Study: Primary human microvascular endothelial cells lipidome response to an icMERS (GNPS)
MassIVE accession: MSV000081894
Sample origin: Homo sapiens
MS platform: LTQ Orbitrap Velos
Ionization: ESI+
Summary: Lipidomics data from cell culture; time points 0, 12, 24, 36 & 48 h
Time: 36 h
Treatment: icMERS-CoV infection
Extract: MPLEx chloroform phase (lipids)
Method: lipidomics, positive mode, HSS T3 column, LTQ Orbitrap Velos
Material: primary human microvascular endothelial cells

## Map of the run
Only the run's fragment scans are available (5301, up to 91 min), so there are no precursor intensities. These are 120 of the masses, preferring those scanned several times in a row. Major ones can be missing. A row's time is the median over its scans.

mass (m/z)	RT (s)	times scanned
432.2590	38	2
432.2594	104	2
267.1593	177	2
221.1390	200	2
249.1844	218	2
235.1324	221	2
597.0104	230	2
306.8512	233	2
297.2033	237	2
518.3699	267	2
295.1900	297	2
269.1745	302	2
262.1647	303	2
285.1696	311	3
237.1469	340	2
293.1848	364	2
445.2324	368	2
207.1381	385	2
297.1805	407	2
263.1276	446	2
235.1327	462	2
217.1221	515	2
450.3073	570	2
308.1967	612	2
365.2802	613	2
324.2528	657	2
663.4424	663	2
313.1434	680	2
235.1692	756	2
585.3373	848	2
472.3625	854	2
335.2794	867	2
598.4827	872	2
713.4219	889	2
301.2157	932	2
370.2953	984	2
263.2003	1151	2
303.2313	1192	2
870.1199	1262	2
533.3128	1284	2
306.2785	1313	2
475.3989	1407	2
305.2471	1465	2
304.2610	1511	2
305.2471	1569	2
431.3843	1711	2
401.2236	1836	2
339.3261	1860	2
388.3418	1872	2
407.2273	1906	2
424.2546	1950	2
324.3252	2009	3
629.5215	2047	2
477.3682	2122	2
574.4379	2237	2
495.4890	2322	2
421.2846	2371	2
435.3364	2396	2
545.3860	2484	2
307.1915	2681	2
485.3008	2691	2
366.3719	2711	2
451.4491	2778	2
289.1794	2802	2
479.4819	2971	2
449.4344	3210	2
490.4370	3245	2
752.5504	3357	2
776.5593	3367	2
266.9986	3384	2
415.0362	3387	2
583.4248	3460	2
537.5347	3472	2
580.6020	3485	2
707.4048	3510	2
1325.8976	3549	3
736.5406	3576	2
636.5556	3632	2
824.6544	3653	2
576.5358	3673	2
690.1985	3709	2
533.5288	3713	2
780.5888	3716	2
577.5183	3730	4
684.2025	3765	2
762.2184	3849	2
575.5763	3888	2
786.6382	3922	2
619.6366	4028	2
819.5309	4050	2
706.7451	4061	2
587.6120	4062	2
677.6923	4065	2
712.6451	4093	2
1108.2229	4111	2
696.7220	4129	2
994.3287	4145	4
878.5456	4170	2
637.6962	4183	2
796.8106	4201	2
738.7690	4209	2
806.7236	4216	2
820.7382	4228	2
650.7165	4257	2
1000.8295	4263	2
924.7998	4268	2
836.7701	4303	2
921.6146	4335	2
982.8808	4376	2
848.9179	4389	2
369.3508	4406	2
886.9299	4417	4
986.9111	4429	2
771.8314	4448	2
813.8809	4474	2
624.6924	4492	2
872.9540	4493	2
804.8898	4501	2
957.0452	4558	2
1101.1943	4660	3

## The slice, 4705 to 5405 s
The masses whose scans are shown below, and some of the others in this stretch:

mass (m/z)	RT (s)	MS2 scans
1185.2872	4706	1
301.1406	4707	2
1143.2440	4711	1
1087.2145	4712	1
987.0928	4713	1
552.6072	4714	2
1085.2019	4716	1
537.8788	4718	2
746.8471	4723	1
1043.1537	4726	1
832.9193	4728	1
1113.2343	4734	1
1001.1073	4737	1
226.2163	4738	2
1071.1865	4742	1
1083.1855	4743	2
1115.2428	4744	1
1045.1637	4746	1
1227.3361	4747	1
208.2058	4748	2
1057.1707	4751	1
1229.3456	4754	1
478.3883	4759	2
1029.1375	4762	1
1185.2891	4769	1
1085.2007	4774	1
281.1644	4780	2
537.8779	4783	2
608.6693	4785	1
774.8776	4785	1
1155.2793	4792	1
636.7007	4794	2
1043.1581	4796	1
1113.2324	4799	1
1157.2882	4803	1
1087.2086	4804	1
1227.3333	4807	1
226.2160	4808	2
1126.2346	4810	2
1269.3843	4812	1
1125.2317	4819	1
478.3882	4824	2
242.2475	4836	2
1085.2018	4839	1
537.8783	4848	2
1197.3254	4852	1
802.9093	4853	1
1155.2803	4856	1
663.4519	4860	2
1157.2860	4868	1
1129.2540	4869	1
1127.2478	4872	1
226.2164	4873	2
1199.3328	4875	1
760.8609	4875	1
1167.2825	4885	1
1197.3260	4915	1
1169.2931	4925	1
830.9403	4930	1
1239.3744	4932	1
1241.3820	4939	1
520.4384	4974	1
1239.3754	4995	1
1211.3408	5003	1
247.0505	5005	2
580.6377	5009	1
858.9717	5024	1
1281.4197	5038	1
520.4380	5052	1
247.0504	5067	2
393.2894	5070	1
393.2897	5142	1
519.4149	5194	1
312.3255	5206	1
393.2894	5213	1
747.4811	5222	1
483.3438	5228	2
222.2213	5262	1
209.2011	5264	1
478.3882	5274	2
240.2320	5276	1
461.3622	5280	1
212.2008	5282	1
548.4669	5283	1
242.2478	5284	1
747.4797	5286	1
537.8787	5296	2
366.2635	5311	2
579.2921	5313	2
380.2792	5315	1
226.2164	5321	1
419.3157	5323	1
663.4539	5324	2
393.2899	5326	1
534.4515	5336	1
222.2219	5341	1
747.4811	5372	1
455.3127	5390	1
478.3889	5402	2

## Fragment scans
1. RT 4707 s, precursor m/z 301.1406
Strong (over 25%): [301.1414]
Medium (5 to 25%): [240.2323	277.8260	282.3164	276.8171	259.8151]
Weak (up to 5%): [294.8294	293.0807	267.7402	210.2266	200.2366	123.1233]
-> Best ion formula, uncertain: C16H22NaO4+.

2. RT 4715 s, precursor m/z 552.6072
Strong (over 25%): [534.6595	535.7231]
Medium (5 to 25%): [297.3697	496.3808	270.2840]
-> Best ion formula, uncertain: C37H78NO+.

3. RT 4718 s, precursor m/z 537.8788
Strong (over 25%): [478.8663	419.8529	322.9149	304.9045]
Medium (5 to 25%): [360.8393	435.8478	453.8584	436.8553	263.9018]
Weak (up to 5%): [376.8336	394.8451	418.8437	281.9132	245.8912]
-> Reads as inorganic or metal-containing ion.

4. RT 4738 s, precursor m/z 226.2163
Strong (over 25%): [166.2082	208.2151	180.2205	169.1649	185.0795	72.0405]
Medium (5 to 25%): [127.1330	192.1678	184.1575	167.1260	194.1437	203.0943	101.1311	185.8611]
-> Best ion formula, uncertain: C14H28NO+. This ion alone may not settle the call. Some main peaks are unassigned, so the spectrum may be mixed.

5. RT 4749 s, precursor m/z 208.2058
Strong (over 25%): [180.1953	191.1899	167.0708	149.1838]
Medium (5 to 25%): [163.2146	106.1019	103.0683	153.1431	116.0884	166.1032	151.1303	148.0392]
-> Best ion formula, uncertain: C14H26N+. Some main peaks are unassigned, so the spectrum may be mixed.

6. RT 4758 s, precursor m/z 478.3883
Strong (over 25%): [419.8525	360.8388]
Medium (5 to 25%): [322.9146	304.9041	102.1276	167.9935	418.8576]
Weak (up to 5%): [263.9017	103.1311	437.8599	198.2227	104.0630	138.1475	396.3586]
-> Ion formula C29H52NO4+; adduct and structure open. A better scan would help confirm this. Some main peaks are unassigned, so the spectrum may be mixed.

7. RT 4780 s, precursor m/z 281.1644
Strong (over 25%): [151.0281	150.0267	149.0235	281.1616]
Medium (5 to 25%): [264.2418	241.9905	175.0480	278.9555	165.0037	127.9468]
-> Best ion formula, uncertain: C18H21N2O+. A better scan would help confirm this.

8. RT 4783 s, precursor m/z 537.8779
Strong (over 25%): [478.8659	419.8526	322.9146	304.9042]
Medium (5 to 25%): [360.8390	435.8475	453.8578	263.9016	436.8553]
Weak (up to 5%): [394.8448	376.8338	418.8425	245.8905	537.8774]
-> Reads as inorganic or metal-containing ion.

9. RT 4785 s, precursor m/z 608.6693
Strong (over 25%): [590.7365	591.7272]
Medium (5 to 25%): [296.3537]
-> Best ion formula, uncertain: C41H86NO+.

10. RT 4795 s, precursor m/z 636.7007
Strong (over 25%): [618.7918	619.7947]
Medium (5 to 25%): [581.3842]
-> Best ion formula, uncertain: C43H90NO+.

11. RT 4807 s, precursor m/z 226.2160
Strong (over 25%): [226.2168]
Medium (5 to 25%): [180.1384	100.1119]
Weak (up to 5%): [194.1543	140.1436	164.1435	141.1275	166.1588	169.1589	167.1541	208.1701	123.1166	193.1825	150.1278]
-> Best ion formula, uncertain: C14H28NO+.
Peak formulas, by exact mass: 226.2168 = C14H28NO+ precursor; 169.1589 = C11H21O+ (loss of C3H7N); 166.1588 = C11H20N+ (loss of C3H8O); 164.1435 = C11H18N+; 141.1275 = C9H17O+ (loss of C5H11N); 140.1436 = C9H18N+ (loss of C5H10O); 123.1166 = C9H15+; 100.1119 = C6H14N+

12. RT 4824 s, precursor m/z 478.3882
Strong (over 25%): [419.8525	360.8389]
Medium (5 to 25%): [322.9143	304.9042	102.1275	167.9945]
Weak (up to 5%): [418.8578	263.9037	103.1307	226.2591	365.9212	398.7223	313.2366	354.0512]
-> Best ion formula, uncertain: C29H52NO4+. A better scan would help confirm this. Some main peaks are unassigned, so the spectrum may be mixed.

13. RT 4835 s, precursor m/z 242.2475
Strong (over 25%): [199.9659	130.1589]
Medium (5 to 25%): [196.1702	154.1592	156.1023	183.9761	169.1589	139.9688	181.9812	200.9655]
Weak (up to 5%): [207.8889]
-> Low-mass fragments fit 169.1589 C11H21O+, 154.1592 C10H20N+, 130.1589 C8H20N+.

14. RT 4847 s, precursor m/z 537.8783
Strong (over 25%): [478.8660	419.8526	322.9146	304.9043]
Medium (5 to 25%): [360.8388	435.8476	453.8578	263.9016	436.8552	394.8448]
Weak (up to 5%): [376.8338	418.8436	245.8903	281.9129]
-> Reads as inorganic or metal-containing ion.

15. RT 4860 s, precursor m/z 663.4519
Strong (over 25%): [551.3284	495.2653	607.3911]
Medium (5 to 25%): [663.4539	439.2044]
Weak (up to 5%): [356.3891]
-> Likely Tris(2,4-di-tert-butylphenyl)phosphate, CC(C)(C)c1ccc(OP(=O)(Oc2ccc(C(C)(C)C)cc2C(C)(C)C)Oc2ccc(C(C)(C)C)cc2C(C)(C)C)c(C(C)(C)C)c1 or a close isomer (C42H63O4P, [M+H]+).
Ranked candidates for C42H63O4P [M+H]+: Tris(2,4-di-tert-butylphenyl)phosphate, CC(C)(C)c1ccc(OP(=O)(Oc2ccc(C(C)(C)C)cc2C(C)(C)C)Oc2ccc(C(C)(C)C)cc2C(C)(C)C)c(C(C)(C)C)c1 (0.43); tris(3,5-ditert-butylphenyl) phosphate, CC(C)(C)c1cc(OP(=O)(Oc2cc(C(C)(C)C)cc(C(C)(C)C)c2)Oc2cc(C(C)(C)C)cc(C(C)(C)C)c2)cc(C(C)(C)C)c1 (0.04); not listed (0.53)
Peak formulas, by exact mass: 663.4539 = C42H64O4P+ precursor; 607.3911 = C38H56O4P+ (loss of C4H8); 551.3284 = C34H48O4P+; 495.2653 = C30H40O4P+; 439.2044 = C26H32O4P+

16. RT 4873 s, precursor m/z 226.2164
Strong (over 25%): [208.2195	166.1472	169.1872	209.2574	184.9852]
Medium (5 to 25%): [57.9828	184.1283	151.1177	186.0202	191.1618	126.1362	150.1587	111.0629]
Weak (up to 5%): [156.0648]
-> Best ion formula, uncertain: C14H28NO+. A better scan would help confirm this. Some main peaks are unassigned, so the spectrum may be mixed.

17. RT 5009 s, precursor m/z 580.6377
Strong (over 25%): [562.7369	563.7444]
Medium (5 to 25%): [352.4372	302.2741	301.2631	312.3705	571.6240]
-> Reads as inorganic or metal-containing ion.

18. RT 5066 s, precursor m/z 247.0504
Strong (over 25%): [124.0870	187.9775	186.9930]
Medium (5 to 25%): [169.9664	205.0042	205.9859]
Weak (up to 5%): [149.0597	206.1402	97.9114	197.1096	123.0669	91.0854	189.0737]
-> Losses from the precursor: C3H6 to 205.0042, C3H9N to 187.9775. Low-mass fragments fit 124.0870 C6H10N3+.

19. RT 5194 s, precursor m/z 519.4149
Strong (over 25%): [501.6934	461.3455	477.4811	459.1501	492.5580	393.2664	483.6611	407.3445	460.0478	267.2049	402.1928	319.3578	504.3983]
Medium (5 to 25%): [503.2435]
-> Best ion formula, uncertain: C31H55N2O4+. This ion alone may not settle the call.

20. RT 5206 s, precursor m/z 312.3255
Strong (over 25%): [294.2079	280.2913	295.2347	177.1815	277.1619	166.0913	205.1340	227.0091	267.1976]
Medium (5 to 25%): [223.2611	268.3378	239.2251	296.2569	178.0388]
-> Best ion formula, uncertain: C20H42NO+.

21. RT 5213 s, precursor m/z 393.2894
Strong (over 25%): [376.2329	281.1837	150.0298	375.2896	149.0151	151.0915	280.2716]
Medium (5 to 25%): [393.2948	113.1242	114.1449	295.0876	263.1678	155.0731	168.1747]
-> Low-mass fragments fit 168.1747 C11H22N+, 150.0298 C6H4N3O2+.

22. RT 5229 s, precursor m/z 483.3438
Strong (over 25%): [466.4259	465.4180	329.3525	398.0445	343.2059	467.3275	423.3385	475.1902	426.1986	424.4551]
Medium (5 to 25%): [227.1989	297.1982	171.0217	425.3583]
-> Ion formula C29H48NaO4+; adduct and structure open. A better scan would help confirm this.

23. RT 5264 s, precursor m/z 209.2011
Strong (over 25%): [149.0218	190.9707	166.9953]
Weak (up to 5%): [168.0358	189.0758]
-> Best ion formula, uncertain: C13H25N2+. Some main peaks are unassigned, so the spectrum may be mixed.

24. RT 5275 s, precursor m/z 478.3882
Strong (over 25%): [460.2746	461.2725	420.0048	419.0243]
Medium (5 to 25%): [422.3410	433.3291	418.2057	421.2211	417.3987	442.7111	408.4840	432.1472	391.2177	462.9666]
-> Best ion formula, uncertain: C29H52NO4+. A better scan would help confirm this. Some main peaks are unassigned, so the spectrum may be mixed.

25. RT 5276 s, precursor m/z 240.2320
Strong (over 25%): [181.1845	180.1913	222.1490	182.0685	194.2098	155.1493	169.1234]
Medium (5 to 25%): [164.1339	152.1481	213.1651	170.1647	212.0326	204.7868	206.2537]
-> Best ion formula, uncertain: C15H30NO+. Some main peaks are unassigned, so the spectrum may be mixed.

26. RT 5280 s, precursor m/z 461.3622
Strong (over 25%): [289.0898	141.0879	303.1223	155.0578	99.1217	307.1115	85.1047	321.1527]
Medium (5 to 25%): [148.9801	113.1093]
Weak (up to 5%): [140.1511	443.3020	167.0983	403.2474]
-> Best ion formula, uncertain: C29H49O4+. This ion alone may not settle the call. Some main peaks are unassigned, so the spectrum may be mixed.

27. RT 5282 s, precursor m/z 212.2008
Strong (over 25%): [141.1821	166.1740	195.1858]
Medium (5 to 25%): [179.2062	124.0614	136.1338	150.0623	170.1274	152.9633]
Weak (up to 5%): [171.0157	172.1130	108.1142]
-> Best ion formula, uncertain: C13H26NO+. Some main peaks are unassigned, so the spectrum may be mixed.

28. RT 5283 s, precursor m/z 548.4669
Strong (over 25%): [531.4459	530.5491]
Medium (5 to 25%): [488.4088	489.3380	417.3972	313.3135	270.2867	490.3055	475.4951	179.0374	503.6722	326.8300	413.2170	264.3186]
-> Best ion formula, uncertain: C34H62NO4+.

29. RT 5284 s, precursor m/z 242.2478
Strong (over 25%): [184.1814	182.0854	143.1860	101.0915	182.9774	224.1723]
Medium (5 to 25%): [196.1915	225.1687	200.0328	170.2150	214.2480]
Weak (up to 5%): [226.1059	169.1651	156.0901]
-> Best ion formula, uncertain: C15H32NO+. Some main peaks are unassigned, so the spectrum may be mixed.

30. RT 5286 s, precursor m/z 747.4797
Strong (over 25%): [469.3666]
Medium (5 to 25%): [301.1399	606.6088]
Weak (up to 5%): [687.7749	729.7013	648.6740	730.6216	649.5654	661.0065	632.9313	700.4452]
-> Candidate ion formulas, none certain: C44H68NaO8+ 0.10.

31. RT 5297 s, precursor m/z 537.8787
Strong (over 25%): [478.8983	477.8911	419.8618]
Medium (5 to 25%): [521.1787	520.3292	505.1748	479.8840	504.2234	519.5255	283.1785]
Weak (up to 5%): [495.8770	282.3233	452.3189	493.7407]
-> Reads as inorganic or metal-containing ion.

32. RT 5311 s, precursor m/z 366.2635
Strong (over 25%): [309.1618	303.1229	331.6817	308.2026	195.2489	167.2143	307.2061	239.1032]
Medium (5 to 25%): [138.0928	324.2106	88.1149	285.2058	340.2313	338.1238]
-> Best ion formula, uncertain: C21H36NO4+. Some main peaks are unassigned, so the spectrum may be mixed.

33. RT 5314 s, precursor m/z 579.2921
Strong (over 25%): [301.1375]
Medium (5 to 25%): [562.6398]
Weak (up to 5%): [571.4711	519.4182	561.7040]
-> Best ion formula, uncertain: C32H44NaO8+. Some main peaks are unassigned, so the spectrum may be mixed.

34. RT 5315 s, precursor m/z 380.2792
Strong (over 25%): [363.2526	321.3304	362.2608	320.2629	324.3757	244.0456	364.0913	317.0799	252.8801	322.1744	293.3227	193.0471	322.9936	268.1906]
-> Ion formula C22H38NO4+; adduct and structure open. Some main peaks are unassigned, so the spectrum may be mixed.

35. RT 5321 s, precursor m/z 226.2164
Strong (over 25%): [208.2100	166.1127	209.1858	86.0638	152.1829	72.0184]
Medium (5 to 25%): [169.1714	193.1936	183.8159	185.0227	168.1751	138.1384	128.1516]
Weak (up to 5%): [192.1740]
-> Best ion formula, uncertain: C14H28NO+. Some main peaks are unassigned, so the spectrum may be mixed.

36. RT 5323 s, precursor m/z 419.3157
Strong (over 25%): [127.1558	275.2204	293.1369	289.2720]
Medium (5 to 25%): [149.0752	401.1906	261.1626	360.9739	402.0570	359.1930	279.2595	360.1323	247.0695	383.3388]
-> Best ion formula, uncertain: C26H43O4+. Some main peaks are unassigned, so the spectrum may be mixed.

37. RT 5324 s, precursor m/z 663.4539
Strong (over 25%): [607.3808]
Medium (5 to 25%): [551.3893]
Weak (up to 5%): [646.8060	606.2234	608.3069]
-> Ion formula C42H64O4P+; adduct and structure open. A better scan would help confirm this. Some main peaks are unassigned, so the spectrum may be mixed.

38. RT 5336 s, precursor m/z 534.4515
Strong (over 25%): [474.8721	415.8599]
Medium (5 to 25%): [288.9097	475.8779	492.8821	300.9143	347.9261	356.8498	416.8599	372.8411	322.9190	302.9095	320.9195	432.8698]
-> Best ion formula, uncertain: C33H60NO4+. A better scan would help confirm this.

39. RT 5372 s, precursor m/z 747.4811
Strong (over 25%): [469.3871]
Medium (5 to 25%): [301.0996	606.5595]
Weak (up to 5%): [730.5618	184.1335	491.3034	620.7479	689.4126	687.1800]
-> Best ion formula, uncertain: C44H68NaO8+.

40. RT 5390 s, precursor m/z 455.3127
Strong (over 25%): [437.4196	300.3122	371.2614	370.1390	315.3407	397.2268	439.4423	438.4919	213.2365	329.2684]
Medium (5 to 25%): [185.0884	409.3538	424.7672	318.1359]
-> Best ion formula, uncertain: C27H44NaO4+. This ion alone may not settle the call.

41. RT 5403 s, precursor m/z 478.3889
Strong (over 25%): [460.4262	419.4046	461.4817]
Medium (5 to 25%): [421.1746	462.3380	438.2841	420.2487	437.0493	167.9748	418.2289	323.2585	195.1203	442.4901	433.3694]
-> Best ion formula, uncertain: C29H52NO4+. Some main peaks are unassigned, so the spectrum may be mixed.

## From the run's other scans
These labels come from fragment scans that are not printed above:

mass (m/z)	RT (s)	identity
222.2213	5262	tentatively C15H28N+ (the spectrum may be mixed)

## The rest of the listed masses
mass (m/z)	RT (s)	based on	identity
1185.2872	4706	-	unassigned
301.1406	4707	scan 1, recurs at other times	tentatively C16H22NaO4+ (perhaps background, or a peak's tail)
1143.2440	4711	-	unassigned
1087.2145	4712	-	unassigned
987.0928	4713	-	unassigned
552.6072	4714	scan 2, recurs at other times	tentatively C37H78NO+ (perhaps background, or a peak's tail)
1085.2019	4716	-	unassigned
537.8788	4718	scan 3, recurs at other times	probably an inorganic or metal-containing ion (perhaps background, or a peak's tail)
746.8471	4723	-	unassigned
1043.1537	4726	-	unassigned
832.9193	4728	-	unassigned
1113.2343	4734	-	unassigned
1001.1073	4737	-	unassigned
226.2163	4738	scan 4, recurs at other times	tentatively C14H28NO+ (the spectrum may be mixed) (perhaps background, or a peak's tail)
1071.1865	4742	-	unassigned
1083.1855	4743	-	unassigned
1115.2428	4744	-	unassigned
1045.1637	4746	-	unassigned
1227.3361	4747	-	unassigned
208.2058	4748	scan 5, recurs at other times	tentatively C14H26N+ (the spectrum may be mixed) (perhaps background, or a peak's tail)
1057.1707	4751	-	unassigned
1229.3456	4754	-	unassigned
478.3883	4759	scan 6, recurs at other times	probably C29H52NO4+ (the spectrum may be mixed) (perhaps background, or a peak's tail)
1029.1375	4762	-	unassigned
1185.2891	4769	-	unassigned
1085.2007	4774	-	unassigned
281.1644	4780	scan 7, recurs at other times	tentatively C18H21N2O+ (perhaps background, or a peak's tail)
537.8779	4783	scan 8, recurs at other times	probably an inorganic or metal-containing ion (perhaps background, or a peak's tail)
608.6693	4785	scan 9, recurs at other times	tentatively C41H86NO+ (perhaps background, or a peak's tail)
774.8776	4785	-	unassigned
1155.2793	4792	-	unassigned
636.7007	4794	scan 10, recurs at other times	tentatively C43H90NO+ (perhaps background, or a peak's tail)
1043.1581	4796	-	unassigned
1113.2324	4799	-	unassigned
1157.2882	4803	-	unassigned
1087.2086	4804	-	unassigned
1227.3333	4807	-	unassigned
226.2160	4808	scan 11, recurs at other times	tentatively C14H28NO+ (perhaps background, or a peak's tail)
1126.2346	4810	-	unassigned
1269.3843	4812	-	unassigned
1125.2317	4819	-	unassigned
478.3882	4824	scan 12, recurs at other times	tentatively C29H52NO4+ (the spectrum may be mixed) (perhaps background, or a peak's tail)
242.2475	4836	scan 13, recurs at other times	unassigned (perhaps background, or a peak's tail)
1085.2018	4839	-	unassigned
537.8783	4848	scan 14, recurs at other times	probably an inorganic or metal-containing ion (perhaps background, or a peak's tail)
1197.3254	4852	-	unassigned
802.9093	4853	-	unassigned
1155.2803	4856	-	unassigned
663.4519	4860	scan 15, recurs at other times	likely Tris(2,4-di-tert-butylphenyl)phosphate or an isomer, C42H63O4P [M+H]+, usually a lab contaminant (perhaps background, or a peak's tail)
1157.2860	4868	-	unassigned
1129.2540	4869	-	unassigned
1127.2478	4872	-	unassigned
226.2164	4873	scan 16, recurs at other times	tentatively C14H28NO+ (the spectrum may be mixed) (perhaps background, or a peak's tail)
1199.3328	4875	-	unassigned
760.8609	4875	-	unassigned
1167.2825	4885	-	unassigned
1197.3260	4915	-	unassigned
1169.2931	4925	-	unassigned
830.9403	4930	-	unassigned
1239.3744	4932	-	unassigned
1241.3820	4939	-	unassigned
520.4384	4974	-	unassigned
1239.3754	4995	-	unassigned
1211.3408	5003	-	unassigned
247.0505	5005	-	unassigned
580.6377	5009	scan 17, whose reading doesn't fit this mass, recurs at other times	unassigned (perhaps background, or a peak's tail)
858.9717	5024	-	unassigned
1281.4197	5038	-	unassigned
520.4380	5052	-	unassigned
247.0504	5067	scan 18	unassigned
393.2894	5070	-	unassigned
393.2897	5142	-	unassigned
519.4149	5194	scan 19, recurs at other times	tentatively C31H55N2O4+ (perhaps background, or a peak's tail)
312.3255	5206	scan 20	tentatively C20H42NO+
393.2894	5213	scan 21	unassigned
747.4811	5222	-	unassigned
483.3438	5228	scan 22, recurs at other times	probably C29H48NaO4+ (perhaps background, or a peak's tail)
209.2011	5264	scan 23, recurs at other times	tentatively C13H25N2+ (the spectrum may be mixed) (perhaps background, or a peak's tail)
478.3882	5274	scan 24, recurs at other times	tentatively C29H52NO4+ (the spectrum may be mixed) (perhaps background, or a peak's tail)
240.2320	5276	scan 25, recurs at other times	tentatively C15H30NO+ (the spectrum may be mixed) (perhaps background, or a peak's tail)
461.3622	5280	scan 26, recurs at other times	tentatively C29H49O4+ (the spectrum may be mixed) (perhaps background, or a peak's tail)
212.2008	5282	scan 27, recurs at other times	tentatively C13H26NO+ (the spectrum may be mixed) (perhaps background, or a peak's tail)
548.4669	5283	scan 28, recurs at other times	tentatively C34H62NO4+ (perhaps background, or a peak's tail)
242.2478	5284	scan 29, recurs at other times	tentatively C15H32NO+ (the spectrum may be mixed) (perhaps background, or a peak's tail)
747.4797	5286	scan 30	unassigned
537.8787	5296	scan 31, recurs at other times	probably an inorganic or metal-containing ion (perhaps background, or a peak's tail)
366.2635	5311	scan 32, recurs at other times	tentatively C21H36NO4+ (the spectrum may be mixed) (perhaps background, or a peak's tail)
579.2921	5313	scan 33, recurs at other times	tentatively C32H44NaO8+ (the spectrum may be mixed) (perhaps background, or a peak's tail)
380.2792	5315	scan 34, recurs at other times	probably C22H38NO4+ (the spectrum may be mixed) (perhaps background, or a peak's tail)
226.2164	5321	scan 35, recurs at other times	tentatively C14H28NO+ (the spectrum may be mixed) (perhaps background, or a peak's tail)
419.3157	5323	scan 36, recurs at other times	tentatively C26H43O4+ (the spectrum may be mixed) (perhaps background, or a peak's tail)
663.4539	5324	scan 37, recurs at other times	probably C42H64O4P+ (the spectrum may be mixed) (perhaps background, or a peak's tail)
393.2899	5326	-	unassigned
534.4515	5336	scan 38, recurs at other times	tentatively C33H60NO4+ (perhaps background, or a peak's tail)
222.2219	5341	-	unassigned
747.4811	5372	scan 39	tentatively C44H68NaO8+
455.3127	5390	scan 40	tentatively C27H44NaO4+
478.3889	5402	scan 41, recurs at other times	tentatively C29H52NO4+ (the spectrum may be mixed) (perhaps background, or a peak's tail)